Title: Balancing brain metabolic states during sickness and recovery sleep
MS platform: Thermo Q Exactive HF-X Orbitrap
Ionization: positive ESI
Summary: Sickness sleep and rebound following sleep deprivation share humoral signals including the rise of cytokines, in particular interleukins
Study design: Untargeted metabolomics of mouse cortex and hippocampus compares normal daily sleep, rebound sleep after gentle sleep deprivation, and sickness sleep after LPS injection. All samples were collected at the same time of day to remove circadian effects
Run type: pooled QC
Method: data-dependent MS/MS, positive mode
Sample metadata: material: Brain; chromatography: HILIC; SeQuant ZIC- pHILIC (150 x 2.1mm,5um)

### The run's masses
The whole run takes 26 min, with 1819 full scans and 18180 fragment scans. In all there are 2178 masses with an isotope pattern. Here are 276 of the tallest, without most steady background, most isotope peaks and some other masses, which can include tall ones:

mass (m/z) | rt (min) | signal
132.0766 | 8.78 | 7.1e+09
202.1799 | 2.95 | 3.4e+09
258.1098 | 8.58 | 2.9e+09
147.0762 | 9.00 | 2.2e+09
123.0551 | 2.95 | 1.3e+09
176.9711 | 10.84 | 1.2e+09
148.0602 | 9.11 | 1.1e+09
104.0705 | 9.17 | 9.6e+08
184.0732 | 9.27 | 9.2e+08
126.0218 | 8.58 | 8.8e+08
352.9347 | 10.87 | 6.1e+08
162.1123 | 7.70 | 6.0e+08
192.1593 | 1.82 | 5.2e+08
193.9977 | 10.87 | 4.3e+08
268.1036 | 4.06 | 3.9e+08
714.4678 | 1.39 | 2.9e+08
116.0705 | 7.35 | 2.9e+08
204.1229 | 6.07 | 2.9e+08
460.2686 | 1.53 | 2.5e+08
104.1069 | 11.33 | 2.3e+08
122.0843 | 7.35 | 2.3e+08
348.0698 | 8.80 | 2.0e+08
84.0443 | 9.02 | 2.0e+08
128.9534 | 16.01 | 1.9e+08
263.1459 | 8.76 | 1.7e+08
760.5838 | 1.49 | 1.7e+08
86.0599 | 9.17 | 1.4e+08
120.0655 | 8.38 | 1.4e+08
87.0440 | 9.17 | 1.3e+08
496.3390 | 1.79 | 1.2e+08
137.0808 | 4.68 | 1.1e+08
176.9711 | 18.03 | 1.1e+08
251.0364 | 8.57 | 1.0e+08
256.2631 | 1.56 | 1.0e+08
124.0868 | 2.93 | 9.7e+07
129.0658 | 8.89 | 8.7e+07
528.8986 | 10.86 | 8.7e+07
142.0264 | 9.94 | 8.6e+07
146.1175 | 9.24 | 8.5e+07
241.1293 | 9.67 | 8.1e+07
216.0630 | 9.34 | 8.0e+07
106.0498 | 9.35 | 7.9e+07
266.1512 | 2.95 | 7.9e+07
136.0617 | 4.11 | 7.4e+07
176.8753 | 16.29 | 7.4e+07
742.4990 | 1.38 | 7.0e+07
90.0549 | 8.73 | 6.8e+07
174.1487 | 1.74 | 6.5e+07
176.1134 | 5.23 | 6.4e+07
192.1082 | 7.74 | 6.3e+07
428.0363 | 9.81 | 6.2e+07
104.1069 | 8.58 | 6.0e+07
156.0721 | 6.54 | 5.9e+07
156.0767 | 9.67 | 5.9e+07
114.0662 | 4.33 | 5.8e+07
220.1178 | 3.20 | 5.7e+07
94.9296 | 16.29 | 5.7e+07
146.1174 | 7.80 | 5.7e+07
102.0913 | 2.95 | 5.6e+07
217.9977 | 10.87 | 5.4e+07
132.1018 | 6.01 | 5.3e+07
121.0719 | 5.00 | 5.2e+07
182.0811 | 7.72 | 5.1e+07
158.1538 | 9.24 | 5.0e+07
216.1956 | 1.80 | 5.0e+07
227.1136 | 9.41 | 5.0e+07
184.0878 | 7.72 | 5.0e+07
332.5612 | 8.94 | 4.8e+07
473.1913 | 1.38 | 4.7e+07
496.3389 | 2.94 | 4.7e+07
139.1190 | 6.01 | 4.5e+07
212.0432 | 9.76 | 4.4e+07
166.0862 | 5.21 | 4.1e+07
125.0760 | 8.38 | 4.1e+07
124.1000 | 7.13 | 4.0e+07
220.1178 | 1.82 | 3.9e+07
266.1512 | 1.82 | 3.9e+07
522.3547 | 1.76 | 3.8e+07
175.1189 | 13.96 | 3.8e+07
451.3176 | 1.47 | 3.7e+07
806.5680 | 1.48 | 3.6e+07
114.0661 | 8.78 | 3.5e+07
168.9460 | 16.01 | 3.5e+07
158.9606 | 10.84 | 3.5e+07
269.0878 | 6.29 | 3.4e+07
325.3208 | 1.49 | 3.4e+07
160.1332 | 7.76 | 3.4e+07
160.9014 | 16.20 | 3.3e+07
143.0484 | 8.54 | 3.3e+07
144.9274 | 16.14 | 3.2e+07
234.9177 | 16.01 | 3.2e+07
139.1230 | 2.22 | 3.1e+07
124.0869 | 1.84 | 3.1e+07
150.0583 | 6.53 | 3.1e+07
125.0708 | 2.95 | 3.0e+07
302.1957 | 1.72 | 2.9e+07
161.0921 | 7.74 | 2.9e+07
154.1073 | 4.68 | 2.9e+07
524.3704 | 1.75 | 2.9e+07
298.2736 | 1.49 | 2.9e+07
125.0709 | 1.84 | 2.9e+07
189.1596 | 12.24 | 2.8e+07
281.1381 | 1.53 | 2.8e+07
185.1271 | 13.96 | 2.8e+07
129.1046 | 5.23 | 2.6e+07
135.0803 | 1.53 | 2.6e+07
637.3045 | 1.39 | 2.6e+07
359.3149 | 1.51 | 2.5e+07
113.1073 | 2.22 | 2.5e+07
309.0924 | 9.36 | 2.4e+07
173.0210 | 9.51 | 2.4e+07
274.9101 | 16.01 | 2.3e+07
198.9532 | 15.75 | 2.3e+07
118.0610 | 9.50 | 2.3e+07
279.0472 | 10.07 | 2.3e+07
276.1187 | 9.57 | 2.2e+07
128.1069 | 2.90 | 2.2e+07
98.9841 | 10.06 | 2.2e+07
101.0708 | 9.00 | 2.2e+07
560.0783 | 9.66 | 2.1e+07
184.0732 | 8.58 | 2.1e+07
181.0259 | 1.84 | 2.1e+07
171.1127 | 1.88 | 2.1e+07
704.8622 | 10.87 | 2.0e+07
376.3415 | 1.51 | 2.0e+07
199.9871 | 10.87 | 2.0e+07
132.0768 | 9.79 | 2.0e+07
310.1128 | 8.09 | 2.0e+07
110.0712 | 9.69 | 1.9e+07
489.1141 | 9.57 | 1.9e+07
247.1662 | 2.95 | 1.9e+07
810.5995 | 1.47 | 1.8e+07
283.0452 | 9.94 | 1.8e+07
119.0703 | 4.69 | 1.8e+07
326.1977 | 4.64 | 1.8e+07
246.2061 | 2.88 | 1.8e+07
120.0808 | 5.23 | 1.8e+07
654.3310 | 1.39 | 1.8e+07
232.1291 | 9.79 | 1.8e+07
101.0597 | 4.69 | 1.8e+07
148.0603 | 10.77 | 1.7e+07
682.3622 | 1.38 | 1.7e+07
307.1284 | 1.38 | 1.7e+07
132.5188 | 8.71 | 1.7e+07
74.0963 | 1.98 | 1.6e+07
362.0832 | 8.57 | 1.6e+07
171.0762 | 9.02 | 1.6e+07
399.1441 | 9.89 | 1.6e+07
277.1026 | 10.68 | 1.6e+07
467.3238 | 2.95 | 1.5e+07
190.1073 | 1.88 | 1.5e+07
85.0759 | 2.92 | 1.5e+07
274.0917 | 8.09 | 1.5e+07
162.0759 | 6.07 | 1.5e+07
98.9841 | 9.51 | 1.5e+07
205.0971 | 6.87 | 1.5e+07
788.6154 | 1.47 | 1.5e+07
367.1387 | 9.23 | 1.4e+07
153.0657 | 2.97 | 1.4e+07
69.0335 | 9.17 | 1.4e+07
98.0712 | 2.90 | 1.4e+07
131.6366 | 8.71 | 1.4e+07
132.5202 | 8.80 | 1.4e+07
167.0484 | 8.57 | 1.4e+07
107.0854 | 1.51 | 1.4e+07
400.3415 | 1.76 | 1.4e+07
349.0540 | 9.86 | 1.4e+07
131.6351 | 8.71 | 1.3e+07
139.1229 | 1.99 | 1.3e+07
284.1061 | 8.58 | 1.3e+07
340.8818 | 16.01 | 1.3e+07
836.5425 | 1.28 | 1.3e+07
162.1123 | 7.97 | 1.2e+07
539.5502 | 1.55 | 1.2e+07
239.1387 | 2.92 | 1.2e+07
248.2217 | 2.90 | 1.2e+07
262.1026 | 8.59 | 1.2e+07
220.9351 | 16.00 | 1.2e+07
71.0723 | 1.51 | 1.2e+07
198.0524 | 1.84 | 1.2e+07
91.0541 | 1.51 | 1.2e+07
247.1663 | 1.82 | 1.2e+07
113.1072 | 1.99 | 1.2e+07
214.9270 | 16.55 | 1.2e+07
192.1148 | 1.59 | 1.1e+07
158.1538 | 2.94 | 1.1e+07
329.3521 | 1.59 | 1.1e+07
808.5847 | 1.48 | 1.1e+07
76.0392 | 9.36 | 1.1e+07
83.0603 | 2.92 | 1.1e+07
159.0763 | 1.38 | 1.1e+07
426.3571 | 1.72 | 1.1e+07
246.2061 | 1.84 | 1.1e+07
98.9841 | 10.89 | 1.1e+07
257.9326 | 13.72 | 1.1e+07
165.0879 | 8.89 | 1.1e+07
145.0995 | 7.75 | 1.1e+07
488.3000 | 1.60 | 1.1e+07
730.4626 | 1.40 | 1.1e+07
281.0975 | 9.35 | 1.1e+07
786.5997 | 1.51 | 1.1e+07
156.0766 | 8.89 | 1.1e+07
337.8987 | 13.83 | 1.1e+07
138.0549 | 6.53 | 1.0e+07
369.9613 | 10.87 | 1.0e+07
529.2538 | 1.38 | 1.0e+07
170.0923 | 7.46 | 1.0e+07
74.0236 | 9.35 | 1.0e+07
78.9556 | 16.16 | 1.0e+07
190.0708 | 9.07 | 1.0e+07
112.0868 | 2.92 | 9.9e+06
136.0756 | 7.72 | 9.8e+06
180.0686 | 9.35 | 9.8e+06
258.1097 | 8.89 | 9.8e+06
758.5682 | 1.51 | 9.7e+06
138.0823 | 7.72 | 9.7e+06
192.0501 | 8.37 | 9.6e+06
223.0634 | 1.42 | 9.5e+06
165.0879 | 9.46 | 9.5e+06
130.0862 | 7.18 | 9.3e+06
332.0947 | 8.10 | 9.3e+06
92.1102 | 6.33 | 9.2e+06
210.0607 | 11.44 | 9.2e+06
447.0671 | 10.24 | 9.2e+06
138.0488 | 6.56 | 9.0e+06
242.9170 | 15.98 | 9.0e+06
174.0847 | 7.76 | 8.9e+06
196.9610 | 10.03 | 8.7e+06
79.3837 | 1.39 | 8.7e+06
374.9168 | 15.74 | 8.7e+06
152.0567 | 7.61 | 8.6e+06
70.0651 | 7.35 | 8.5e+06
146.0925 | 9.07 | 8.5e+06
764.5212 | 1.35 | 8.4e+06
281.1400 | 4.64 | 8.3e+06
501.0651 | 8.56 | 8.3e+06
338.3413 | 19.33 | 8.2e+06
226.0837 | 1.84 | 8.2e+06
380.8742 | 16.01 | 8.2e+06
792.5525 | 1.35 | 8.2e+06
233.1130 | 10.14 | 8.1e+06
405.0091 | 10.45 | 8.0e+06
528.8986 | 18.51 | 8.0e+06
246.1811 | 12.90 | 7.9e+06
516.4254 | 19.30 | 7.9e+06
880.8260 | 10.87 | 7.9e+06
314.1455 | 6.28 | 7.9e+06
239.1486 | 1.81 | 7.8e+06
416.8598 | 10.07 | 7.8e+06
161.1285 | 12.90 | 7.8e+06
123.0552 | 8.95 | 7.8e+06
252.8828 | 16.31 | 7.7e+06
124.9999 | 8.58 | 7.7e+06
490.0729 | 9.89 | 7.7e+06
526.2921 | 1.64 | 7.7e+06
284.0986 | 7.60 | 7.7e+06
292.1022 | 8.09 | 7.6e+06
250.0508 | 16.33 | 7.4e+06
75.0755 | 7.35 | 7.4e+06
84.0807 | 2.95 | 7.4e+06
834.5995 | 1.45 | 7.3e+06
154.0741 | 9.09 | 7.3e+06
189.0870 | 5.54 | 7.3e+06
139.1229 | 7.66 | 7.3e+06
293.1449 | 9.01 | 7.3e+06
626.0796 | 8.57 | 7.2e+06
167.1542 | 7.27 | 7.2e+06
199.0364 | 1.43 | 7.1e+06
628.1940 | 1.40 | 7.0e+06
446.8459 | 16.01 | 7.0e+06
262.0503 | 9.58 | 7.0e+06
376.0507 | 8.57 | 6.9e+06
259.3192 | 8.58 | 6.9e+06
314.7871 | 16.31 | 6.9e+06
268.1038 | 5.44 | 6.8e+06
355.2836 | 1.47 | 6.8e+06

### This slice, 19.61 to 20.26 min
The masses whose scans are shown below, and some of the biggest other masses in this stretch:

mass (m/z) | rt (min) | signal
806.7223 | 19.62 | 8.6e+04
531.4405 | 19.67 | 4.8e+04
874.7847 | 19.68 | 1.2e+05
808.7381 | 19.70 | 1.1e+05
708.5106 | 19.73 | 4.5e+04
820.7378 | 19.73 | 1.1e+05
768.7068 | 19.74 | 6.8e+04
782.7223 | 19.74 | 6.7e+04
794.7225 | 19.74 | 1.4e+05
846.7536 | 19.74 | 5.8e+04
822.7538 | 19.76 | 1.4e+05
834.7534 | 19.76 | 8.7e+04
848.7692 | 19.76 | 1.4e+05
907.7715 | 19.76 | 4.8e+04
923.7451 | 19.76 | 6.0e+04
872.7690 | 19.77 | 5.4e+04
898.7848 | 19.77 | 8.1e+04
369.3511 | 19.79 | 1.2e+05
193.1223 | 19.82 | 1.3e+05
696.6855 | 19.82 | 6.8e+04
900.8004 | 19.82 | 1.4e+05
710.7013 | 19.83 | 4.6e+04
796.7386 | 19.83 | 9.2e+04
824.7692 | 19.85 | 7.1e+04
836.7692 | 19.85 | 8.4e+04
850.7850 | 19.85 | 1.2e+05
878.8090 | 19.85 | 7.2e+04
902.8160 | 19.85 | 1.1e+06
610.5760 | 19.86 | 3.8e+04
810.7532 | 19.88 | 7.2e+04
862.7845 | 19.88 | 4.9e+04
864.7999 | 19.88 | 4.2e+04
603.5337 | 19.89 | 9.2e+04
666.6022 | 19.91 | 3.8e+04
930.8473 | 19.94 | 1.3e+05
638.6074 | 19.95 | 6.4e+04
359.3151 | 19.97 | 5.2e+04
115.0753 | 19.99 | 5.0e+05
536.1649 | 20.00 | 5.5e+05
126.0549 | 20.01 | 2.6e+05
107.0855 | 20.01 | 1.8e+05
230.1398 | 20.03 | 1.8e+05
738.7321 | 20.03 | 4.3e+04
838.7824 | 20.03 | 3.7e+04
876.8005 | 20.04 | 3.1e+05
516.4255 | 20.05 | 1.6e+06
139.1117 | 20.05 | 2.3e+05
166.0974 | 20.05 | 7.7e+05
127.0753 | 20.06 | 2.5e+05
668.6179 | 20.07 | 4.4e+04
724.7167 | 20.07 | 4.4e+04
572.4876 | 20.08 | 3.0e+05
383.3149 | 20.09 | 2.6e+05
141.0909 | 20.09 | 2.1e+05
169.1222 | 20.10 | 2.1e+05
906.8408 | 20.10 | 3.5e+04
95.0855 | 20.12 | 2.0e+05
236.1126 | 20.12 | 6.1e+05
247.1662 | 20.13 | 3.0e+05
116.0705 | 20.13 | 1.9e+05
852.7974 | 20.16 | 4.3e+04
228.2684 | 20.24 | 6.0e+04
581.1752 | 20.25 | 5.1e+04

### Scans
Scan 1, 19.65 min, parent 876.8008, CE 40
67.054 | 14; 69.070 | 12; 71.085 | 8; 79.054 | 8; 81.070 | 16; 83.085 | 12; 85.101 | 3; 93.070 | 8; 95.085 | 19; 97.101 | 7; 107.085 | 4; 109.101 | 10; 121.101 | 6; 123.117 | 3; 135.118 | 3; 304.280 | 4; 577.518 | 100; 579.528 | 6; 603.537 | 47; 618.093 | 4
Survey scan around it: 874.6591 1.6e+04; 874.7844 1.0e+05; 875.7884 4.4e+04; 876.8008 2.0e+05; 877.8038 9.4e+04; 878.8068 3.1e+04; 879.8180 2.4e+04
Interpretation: [M+NH4]+ of TG 52:2, C55H102O6 (rule-based lipid annotation). Only the total of carbons and double bonds is known.
Peak formulas, by exact mass:
  67.054 C5H7+
  69.070 C5H9+
  71.085 C5H11+
  79.054 C6H7+
  81.070 C6H9+
  83.085 C6H11+
  93.070 C7H9+
  95.085 C7H11+
  97.101 C7H13+
  109.101 C8H13+
  121.101 C9H13+
  577.518 C37H69O4+

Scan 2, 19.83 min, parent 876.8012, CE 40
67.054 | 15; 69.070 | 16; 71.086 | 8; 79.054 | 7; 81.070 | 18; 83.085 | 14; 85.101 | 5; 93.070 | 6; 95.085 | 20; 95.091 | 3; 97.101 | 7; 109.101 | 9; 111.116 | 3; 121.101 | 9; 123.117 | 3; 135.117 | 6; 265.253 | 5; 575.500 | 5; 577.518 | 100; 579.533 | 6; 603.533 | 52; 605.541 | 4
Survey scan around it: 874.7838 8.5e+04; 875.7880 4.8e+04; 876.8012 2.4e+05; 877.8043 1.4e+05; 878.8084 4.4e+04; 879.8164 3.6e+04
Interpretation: [M+NH4]+ of TG 52:2, C55H102O6 (rule-based lipid annotation). Sum composition; the individual chains are not resolved.
Peak formulas, by exact mass:
  67.054 C5H7+
  69.070 C5H9+
  71.086 C5H11+
  79.054 C6H7+
  81.070 C6H9+
  83.085 C6H11+
  85.101 C6H13+
  93.070 C7H9+
  95.085 C7H11+
  97.101 C7H13+
  109.101 C8H13+
  121.101 C9H13+
  135.117 C10H15+
  265.253 C18H33O+
  577.518 C37H69O4+
  579.533 C37H71O4+
  603.533 C39H71O4+

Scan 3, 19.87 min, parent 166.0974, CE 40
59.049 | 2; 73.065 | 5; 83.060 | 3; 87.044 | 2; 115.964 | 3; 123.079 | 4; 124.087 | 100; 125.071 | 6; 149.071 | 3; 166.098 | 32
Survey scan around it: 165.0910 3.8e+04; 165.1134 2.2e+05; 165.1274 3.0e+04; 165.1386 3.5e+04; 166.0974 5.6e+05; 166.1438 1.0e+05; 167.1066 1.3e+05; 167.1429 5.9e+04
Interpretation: The ion is C8H12N3O+. (p = 1.00).
Peak formulas, by exact mass:
  73.065 C4H9O+ (loss of C4H3N3)
  124.087 C6H10N3+ (loss of C2H2O)
  125.071 C6H9N2O+ (loss of C2H3N)
  166.098 C8H12N3O+ precursor

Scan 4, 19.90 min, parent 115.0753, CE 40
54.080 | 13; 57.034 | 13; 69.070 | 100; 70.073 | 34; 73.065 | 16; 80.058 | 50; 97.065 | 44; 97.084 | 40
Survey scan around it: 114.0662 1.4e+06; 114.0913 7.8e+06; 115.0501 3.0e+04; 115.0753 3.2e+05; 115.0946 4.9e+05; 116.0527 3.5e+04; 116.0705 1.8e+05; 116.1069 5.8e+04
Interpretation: Likely formula C6H10O2 ([M+H]+, ion C6H11O2+). (p = 0.99).
Peak formulas, by exact mass:
  57.034 C3H5O+ (loss of C3H6O)
  69.070 C5H9+ (loss of CH2O2)
  73.065 C4H9O+ (loss of C2H2O)
  97.065 C6H9O+ (loss of H2O)
Ranked candidates for C6H10O2 [M+H]+:
  Caprolactone, O=C1CCCCCO1, p=26%
  Hexane-2,5-dione, CC(=O)CCC(C)=O, p=4%
  Gamma-Caprolactone, CCC1CCC(=O)O1, p=4%
  3,4-hexanedione, CCC(=O)C(=O)CC, p=4%
  not listed, p=62%

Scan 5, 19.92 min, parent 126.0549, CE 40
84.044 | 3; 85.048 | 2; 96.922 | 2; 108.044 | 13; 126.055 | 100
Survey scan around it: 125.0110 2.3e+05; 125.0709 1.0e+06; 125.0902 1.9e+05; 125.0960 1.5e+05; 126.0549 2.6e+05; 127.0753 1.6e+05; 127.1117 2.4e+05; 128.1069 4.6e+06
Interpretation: The ion is C6H8NO2+. (p = 0.98).
Peak formulas, by exact mass:
  84.044 C4H6NO+ (loss of C2H2O)
  108.044 C6H6NO+ (loss of H2O)
  126.055 C6H8NO2+ precursor

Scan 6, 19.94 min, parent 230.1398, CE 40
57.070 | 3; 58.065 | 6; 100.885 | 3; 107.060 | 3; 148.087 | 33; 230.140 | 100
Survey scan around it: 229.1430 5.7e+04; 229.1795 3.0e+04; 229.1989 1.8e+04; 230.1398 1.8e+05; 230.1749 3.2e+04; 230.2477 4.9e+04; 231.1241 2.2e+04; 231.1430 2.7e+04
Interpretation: Ion formula probably C12H16N5+. (p = 0.89).
Peak formulas, by exact mass:
  57.070 C4H9+
  58.065 C3H8N+
  107.060 C6H7N2+
  148.087 C8H10N3+ (loss of C4H6N2)
  230.140 C12H16N5+ precursor

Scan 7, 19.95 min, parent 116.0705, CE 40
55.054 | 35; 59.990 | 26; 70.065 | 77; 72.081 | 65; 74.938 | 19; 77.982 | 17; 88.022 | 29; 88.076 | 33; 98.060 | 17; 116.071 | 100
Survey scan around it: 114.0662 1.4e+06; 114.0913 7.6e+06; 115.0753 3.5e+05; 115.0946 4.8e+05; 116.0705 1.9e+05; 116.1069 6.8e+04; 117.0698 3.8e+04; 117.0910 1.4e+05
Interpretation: Likely formula C5H9NO2 ([M+H]+, ion C5H10NO2+). (p = 0.81).
Peak formulas, by exact mass:
  55.054 C4H7+ (loss of CH3NO2)
  70.065 C4H8N+ (loss of CH2O2)
  72.081 C4H10N+ (loss of CO2)
  88.076 C4H10NO+ (loss of CO)
  98.060 C5H8NO+ (loss of H2O)
  116.071 C5H10NO2+ precursor
Ranked candidates for C5H9NO2 [M+H]+:
  pyrrolidine-1-carboxylic acid, O=C(O)N1CCCC1, p=23%
  not listed, p=77%

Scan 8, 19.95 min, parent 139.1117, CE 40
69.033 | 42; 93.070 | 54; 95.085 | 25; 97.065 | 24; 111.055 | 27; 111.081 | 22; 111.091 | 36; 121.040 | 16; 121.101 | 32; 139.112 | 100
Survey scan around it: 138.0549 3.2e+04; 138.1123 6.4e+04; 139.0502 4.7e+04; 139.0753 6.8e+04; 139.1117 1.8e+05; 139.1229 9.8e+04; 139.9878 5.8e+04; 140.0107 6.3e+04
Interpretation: The ion is C9H15O+. (p = 1.00). Class: Organooxygen compounds.
Peak formulas, by exact mass:
  69.033 C4H5O+ (loss of C5H10)
  93.070 C7H9+ (loss of C2H6O)
  95.085 C7H11+ (loss of C2H4O)
  97.065 C6H9O+ (loss of C3H6)
  111.081 C7H11O+ (loss of C2H4)
  121.101 C9H13+ (loss of H2O)
  139.112 C9H15O+ precursor
Ranked candidates for C9H14O [M+H]+:
  Isophorone, CC1=CC(=O)CC(C)(C)C1, p=37%
  3,4,5-trimethylcyclohex-2-en-1-one, CC1=CC(=O)CC(C)C1C, p=8%
  3,6-dimethylcyclohept-2-en-1-one, CC1=CC(=O)CC(C)CC1, p=4%
  5-ethyl-3-methylcyclohex-2-en-1-one, CCC1CC(=O)C=C(C)C1, p=4%
  not listed, p=47%

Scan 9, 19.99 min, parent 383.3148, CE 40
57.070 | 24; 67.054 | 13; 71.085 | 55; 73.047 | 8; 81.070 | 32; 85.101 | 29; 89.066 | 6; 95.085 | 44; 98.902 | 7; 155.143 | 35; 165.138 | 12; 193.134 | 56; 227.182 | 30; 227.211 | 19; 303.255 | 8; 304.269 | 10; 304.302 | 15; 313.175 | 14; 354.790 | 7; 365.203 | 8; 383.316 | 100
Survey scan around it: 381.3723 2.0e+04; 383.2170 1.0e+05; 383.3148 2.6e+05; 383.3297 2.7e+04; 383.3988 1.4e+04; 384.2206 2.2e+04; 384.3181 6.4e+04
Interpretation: Ion formula probably C23H43O4+. May be an in-source fragment. (p = 0.50).
Peak formulas, by exact mass:
  57.070 C4H9+
  67.054 C5H7+
  71.085 C5H11+
  81.070 C6H9+
  85.101 C6H13+
  95.085 C7H11+
  155.143 C10H19O+
  383.316 C23H43O4+ precursor

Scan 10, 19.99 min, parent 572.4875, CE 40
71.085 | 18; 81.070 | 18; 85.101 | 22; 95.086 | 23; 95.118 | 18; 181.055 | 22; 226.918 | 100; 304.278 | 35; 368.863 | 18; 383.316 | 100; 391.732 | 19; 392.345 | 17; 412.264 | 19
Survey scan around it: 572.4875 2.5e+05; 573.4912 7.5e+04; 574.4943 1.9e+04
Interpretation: [M+NH4]+ of TG 30:0, C33H62O6 (rule-based lipid annotation).
Peak formulas, by exact mass:
  71.085 C5H11+
  81.070 C6H9+
  85.101 C6H13+
  95.086 C7H11+
  383.316 C23H43O4+

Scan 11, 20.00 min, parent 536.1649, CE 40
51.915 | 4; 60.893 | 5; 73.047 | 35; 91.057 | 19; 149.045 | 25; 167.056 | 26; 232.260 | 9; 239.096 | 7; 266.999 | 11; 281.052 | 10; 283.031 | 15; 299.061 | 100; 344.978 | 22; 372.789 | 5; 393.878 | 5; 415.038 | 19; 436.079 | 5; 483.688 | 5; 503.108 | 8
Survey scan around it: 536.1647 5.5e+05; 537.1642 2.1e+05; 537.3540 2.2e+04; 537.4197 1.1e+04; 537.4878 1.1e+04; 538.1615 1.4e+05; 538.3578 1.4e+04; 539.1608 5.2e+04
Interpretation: Reads as siloxane background ion. (p = 0.95)

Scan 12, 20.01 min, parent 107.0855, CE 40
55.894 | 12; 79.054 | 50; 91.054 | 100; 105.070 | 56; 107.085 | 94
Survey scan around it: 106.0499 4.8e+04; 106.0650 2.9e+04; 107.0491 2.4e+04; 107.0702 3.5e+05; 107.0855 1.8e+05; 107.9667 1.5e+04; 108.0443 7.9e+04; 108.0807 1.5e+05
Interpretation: The ion is C8H11+. (p = 1.00).
Peak formulas, by exact mass:
  79.054 C6H7+ (loss of C2H4)
  91.054 C7H7+ (loss of CH4)
  107.085 C8H11+ precursor
Ranked candidates for C8H12O [M+H-H2O]+:
  2,5-dimethylcyclohexa-2,4-dien-1-ol, CC1=CC=C(C)C(O)C1, p=7%
  1,5-dimethylcyclohexa-2,4-dien-1-ol, CC1=CC=CC(C)(O)C1, p=6%
  1,4-dimethylcyclohexa-2,4-dien-1-ol, CC1=CCC(C)(O)C=C1, p=5%
  not listed, p=82%

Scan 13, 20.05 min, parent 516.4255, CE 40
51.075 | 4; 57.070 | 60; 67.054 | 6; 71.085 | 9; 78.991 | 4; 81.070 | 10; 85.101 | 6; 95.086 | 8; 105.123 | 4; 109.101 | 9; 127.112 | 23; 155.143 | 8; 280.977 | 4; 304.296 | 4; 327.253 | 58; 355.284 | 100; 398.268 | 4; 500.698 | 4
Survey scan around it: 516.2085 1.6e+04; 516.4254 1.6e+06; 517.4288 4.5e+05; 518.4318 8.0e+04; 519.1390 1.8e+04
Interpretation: Likely formula C29H54O6 ([M+NH4]+, ion C29H58NO6+). (p = 0.98).
Peak formulas, by exact mass:
  57.070 C4H9+
  67.054 C5H7+
  71.085 C5H11+
  81.070 C6H9+
  85.101 C6H13+
  95.086 C7H11+
  109.101 C8H13+
  127.112 C8H15O+
  155.143 C10H19O+
  327.253 C19H35O4+
  355.284 C21H39O4+

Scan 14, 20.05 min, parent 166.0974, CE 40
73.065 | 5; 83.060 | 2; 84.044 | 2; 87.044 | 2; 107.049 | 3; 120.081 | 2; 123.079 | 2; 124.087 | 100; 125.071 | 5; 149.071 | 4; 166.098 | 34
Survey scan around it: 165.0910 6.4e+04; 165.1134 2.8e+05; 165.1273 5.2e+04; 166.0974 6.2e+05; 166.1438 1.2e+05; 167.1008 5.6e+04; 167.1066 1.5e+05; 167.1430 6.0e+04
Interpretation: Likely formula C8H11N3O ([M+H]+, ion C8H12N3O+). (p = 0.84).
Peak formulas, by exact mass:
  73.065 C4H9O+ (loss of C4H3N3)
  124.087 C6H10N3+ (loss of C2H2O)
  125.071 C6H9N2O+ (loss of C2H3N)
  166.098 C8H12N3O+ precursor

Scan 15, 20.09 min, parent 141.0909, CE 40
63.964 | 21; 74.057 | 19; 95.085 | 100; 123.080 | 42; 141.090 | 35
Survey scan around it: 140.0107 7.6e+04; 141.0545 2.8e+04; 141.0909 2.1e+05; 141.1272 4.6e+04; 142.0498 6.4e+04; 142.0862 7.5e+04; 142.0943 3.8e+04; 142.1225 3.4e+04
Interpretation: The ion is C8H13O2+. (p = 0.99).
Peak formulas, by exact mass:
  95.085 C7H11+ (loss of CH2O2)
  123.080 C8H11O+ (loss of H2O)
  141.090 C8H13O2+ precursor

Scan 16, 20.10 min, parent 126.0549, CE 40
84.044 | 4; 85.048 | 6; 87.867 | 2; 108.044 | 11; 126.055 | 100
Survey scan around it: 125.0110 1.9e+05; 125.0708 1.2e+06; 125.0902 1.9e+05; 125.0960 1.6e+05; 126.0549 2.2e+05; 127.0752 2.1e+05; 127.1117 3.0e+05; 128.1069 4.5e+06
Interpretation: The ion is C6H8NO2+. (p = 0.98).
Peak formulas, by exact mass:
  84.044 C4H6NO+ (loss of C2H2O)
  108.044 C6H6NO+ (loss of H2O)
  126.055 C6H8NO2+ precursor
Ranked candidates for C6H7NO2 [M+H]+:
  4-hydroxy-1,3-dihydroazepin-2-one, O=C1CC(O)=CC=CN1, p=6%
  6-(hydroxymethyl)pyridin-3-ol, OCc1ccc(O)cn1, p=4%
  not listed, p=90%

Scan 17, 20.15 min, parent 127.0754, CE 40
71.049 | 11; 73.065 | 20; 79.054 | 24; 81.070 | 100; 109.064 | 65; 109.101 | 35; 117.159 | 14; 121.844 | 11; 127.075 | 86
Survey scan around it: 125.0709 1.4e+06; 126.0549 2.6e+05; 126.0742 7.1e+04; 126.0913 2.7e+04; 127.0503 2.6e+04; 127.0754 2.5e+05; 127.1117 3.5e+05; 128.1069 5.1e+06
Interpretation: Likely formula C7H10O2 ([M+H]+, ion C7H11O2+). (p = 0.85) The spectrum may be mixed.
Peak formulas, by exact mass:
  71.049 C4H7O+ (loss of C3H4O)
  73.065 C4H9O+ (loss of C3H2O)
  79.054 C6H7+ (loss of CH4O2)
  81.070 C6H9+ (loss of CH2O2)
  109.064 C7H9O+ (loss of H2O)
  127.075 C7H11O2+ precursor
Ranked candidates for C7H10O2 [M+H]+:
  CC1CC(C)C(=O)C1=O, p=16%
  1-Cyclohexene-1-carboxylic acid, O=C(O)C1=CCCCC1, p=7%
  6-heptynoic acid, C#CCCCCC(=O)O, p=4%
  CCC1=C(O)C(=O)CC1, p=3%
  not listed, p=70%

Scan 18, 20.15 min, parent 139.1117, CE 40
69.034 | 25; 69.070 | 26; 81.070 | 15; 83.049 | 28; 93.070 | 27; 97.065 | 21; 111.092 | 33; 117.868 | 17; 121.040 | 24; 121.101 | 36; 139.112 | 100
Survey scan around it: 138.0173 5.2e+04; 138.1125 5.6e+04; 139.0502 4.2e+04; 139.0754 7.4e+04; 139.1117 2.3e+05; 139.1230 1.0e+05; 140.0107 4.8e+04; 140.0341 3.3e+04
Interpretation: The ion is C9H15O+. (p = 1.00).
Peak formulas, by exact mass:
  69.034 C4H5O+ (loss of C5H10)
  69.070 C5H9+ (loss of C4H6O)
  81.070 C6H9+ (loss of C3H6O)
  83.049 C5H7O+ (loss of C4H8)
  93.070 C7H9+ (loss of C2H6O)
  97.065 C6H9O+ (loss of C3H6)
  121.101 C9H13+ (loss of H2O)
  139.112 C9H15O+ precursor
Ranked candidates for C9H14O [M+H]+:
  Isophorone, CC1=CC(=O)CC(C)(C)C1, p=37%
  3,4,5-trimethylcyclohex-2-en-1-one, CC1=CC(=O)CC(C)C1C, p=8%
  3,6-dimethylcyclohept-2-en-1-one, CC1=CC(=O)CC(C)CC1, p=4%
  5-ethyl-3-methylcyclohex-2-en-1-one, CCC1CC(=O)C=C(C)C1, p=4%
  not listed, p=47%

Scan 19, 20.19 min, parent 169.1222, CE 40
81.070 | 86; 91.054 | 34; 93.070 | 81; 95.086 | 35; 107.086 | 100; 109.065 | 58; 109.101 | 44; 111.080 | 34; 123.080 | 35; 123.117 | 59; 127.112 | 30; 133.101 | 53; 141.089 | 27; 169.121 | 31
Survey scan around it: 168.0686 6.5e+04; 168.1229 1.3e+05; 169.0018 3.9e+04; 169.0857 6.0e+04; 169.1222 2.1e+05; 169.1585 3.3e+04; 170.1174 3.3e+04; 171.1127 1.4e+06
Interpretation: Likely formula C10H16O2 ([M+H]+, ion C10H17O2+). (p = 0.97).
Peak formulas, by exact mass:
  81.070 C6H9+ (loss of C4H8O2)
  91.054 C7H7+
  93.070 C7H9+ (loss of C3H8O2)
  95.086 C7H11+ (loss of C3H6O2)
  107.086 C8H11+ (loss of C2H6O2)
  109.065 C7H9O+ (loss of C3H8O)
  109.101 C8H13+ (loss of C2H4O2)
  111.080 C7H11O+ (loss of C3H6O)
  123.080 C8H11O+ (loss of C2H6O)
  123.117 C9H15+ (loss of CH2O2)
  127.112 C8H15O+ (loss of C2H2O)
  133.101 C10H13+ (loss of 2 H2O)
  169.121 C10H17O2+ precursor

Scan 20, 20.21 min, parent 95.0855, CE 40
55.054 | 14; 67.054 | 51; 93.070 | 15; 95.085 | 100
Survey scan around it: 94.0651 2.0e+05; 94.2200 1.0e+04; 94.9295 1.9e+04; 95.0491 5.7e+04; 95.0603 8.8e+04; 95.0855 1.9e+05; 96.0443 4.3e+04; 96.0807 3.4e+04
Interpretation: The ion is C7H11+. (p = 0.99).
Peak formulas, by exact mass:
  55.054 C4H7+ (loss of C3H4)
  67.054 C5H7+ (loss of C2H4)
  95.085 C7H11+ precursor

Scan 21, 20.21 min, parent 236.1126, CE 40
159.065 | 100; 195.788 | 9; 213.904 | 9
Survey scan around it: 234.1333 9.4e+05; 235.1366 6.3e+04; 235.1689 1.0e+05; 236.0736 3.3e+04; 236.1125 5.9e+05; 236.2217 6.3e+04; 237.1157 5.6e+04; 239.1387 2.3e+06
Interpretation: The ion is C9H18NO6+. (p = 1.00).
Peak formulas, by exact mass:
  159.065 C7H11O4+ (loss of C2H7NO2)
Ranked candidates for C9H14O6 [M+NH4]+:
  triacetin, CC(=O)OCC(COC(C)=O)OC(C)=O, p=37%
  not listed, p=63%

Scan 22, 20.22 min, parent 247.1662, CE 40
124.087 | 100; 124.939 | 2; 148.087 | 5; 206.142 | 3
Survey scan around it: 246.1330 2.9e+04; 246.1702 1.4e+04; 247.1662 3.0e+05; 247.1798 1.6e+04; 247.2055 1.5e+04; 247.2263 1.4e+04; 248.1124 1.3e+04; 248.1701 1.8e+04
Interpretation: The ion is C12H19N6+. (p = 0.99).
Peak formulas, by exact mass:
  124.087 C6H10N3+
  148.087 C8H10N3+ (loss of C4H9N3)

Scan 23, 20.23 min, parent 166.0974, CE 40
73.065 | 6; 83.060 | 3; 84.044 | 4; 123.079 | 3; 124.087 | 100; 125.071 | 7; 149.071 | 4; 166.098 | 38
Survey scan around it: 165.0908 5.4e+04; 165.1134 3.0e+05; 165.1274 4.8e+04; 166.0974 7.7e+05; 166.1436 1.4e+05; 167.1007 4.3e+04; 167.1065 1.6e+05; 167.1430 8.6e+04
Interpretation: The ion is C8H12N3O+. (p = 0.99).
Peak formulas, by exact mass:
  73.065 C4H9O+ (loss of C4H3N3)
  124.087 C6H10N3+ (loss of C2H2O)
  125.071 C6H9N2O+ (loss of C2H3N)
  149.071 C8H9N2O+ (loss of NH3)
  166.098 C8H12N3O+ precursor

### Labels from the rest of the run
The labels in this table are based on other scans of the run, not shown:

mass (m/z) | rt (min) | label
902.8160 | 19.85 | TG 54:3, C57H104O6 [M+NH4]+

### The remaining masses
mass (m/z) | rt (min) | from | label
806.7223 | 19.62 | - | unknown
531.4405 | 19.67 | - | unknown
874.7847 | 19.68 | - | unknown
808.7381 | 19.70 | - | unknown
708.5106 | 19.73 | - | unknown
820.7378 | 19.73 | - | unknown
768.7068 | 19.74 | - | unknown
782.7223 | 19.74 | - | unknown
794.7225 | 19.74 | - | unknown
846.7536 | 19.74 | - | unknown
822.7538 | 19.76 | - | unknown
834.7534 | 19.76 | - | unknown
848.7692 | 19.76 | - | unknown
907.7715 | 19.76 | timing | probably [M+Na]+ of the molecule that gives 902.8160 (TG 54:3)
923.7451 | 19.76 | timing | probably [M+K]+ of the molecule that gives 902.8160 (TG 54:3)
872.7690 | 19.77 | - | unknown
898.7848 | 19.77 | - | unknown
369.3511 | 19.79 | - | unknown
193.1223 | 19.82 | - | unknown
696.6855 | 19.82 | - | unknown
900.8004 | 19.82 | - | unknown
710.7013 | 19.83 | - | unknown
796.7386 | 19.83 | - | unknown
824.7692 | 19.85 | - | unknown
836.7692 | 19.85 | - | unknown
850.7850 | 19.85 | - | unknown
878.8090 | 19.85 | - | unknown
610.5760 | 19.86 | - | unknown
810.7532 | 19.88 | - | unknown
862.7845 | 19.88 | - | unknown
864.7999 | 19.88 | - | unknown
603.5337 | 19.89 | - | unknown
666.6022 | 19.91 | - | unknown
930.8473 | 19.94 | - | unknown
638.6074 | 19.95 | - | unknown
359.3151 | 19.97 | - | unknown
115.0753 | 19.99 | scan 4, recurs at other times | probably C6H10O2 [M+H]+ (perhaps background, or a peak's tail)
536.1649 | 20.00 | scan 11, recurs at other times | probably a siloxane background ion (perhaps background, or a peak's tail)
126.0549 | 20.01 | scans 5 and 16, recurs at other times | C6H8NO2+ (perhaps background, or a peak's tail)
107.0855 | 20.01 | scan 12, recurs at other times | C8H11+ (perhaps background, or a peak's tail)
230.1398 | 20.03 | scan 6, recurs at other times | tentatively C12H16N5+ (perhaps background, or a peak's tail)
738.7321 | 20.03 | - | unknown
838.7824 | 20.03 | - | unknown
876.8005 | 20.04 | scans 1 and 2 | TG 52:2, C55H102O6 [M+NH4]+
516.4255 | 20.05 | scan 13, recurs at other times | probably C29H54O6 [M+NH4]+ (perhaps background, or a peak's tail)
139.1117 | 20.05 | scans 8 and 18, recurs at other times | C9H15O+ (perhaps background, or a peak's tail)
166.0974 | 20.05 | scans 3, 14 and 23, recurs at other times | probably C8H11N3O [M+H]+ (perhaps background, or a peak's tail)
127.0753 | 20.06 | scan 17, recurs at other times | probably C7H10O2 [M+H]+ (the spectrum may be mixed) (perhaps background, or a peak's tail)
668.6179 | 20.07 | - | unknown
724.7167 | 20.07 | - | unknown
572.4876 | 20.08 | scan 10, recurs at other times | TG 30:0, C33H62O6 [M+NH4]+ (perhaps background, or a peak's tail)
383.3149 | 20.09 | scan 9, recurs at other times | tentatively C23H43O4+ (perhaps background, or a peak's tail)
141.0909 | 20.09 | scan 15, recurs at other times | C8H13O2+ (perhaps background, or a peak's tail)
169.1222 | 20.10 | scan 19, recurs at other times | probably C10H16O2 [M+H]+ (perhaps background, or a peak's tail)
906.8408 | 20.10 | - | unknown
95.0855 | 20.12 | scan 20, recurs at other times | C7H11+ (perhaps background, or a peak's tail)
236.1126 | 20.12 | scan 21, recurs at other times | C9H18NO6+ (perhaps background, or a peak's tail)
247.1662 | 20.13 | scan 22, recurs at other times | C12H19N6+ (perhaps background, or a peak's tail)
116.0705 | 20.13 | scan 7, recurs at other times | probably C5H9NO2 [M+H]+ (perhaps background, or a peak's tail)
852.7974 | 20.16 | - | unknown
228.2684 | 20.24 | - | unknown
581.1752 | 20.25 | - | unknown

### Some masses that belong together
- At 19.85 min, 3 masses probably come from one molecule, TG 54:3 (C57H104O6): 902.8160 [M+NH4]+, 907.7715 [M+Na]+ and 923.7451 [M+K]+.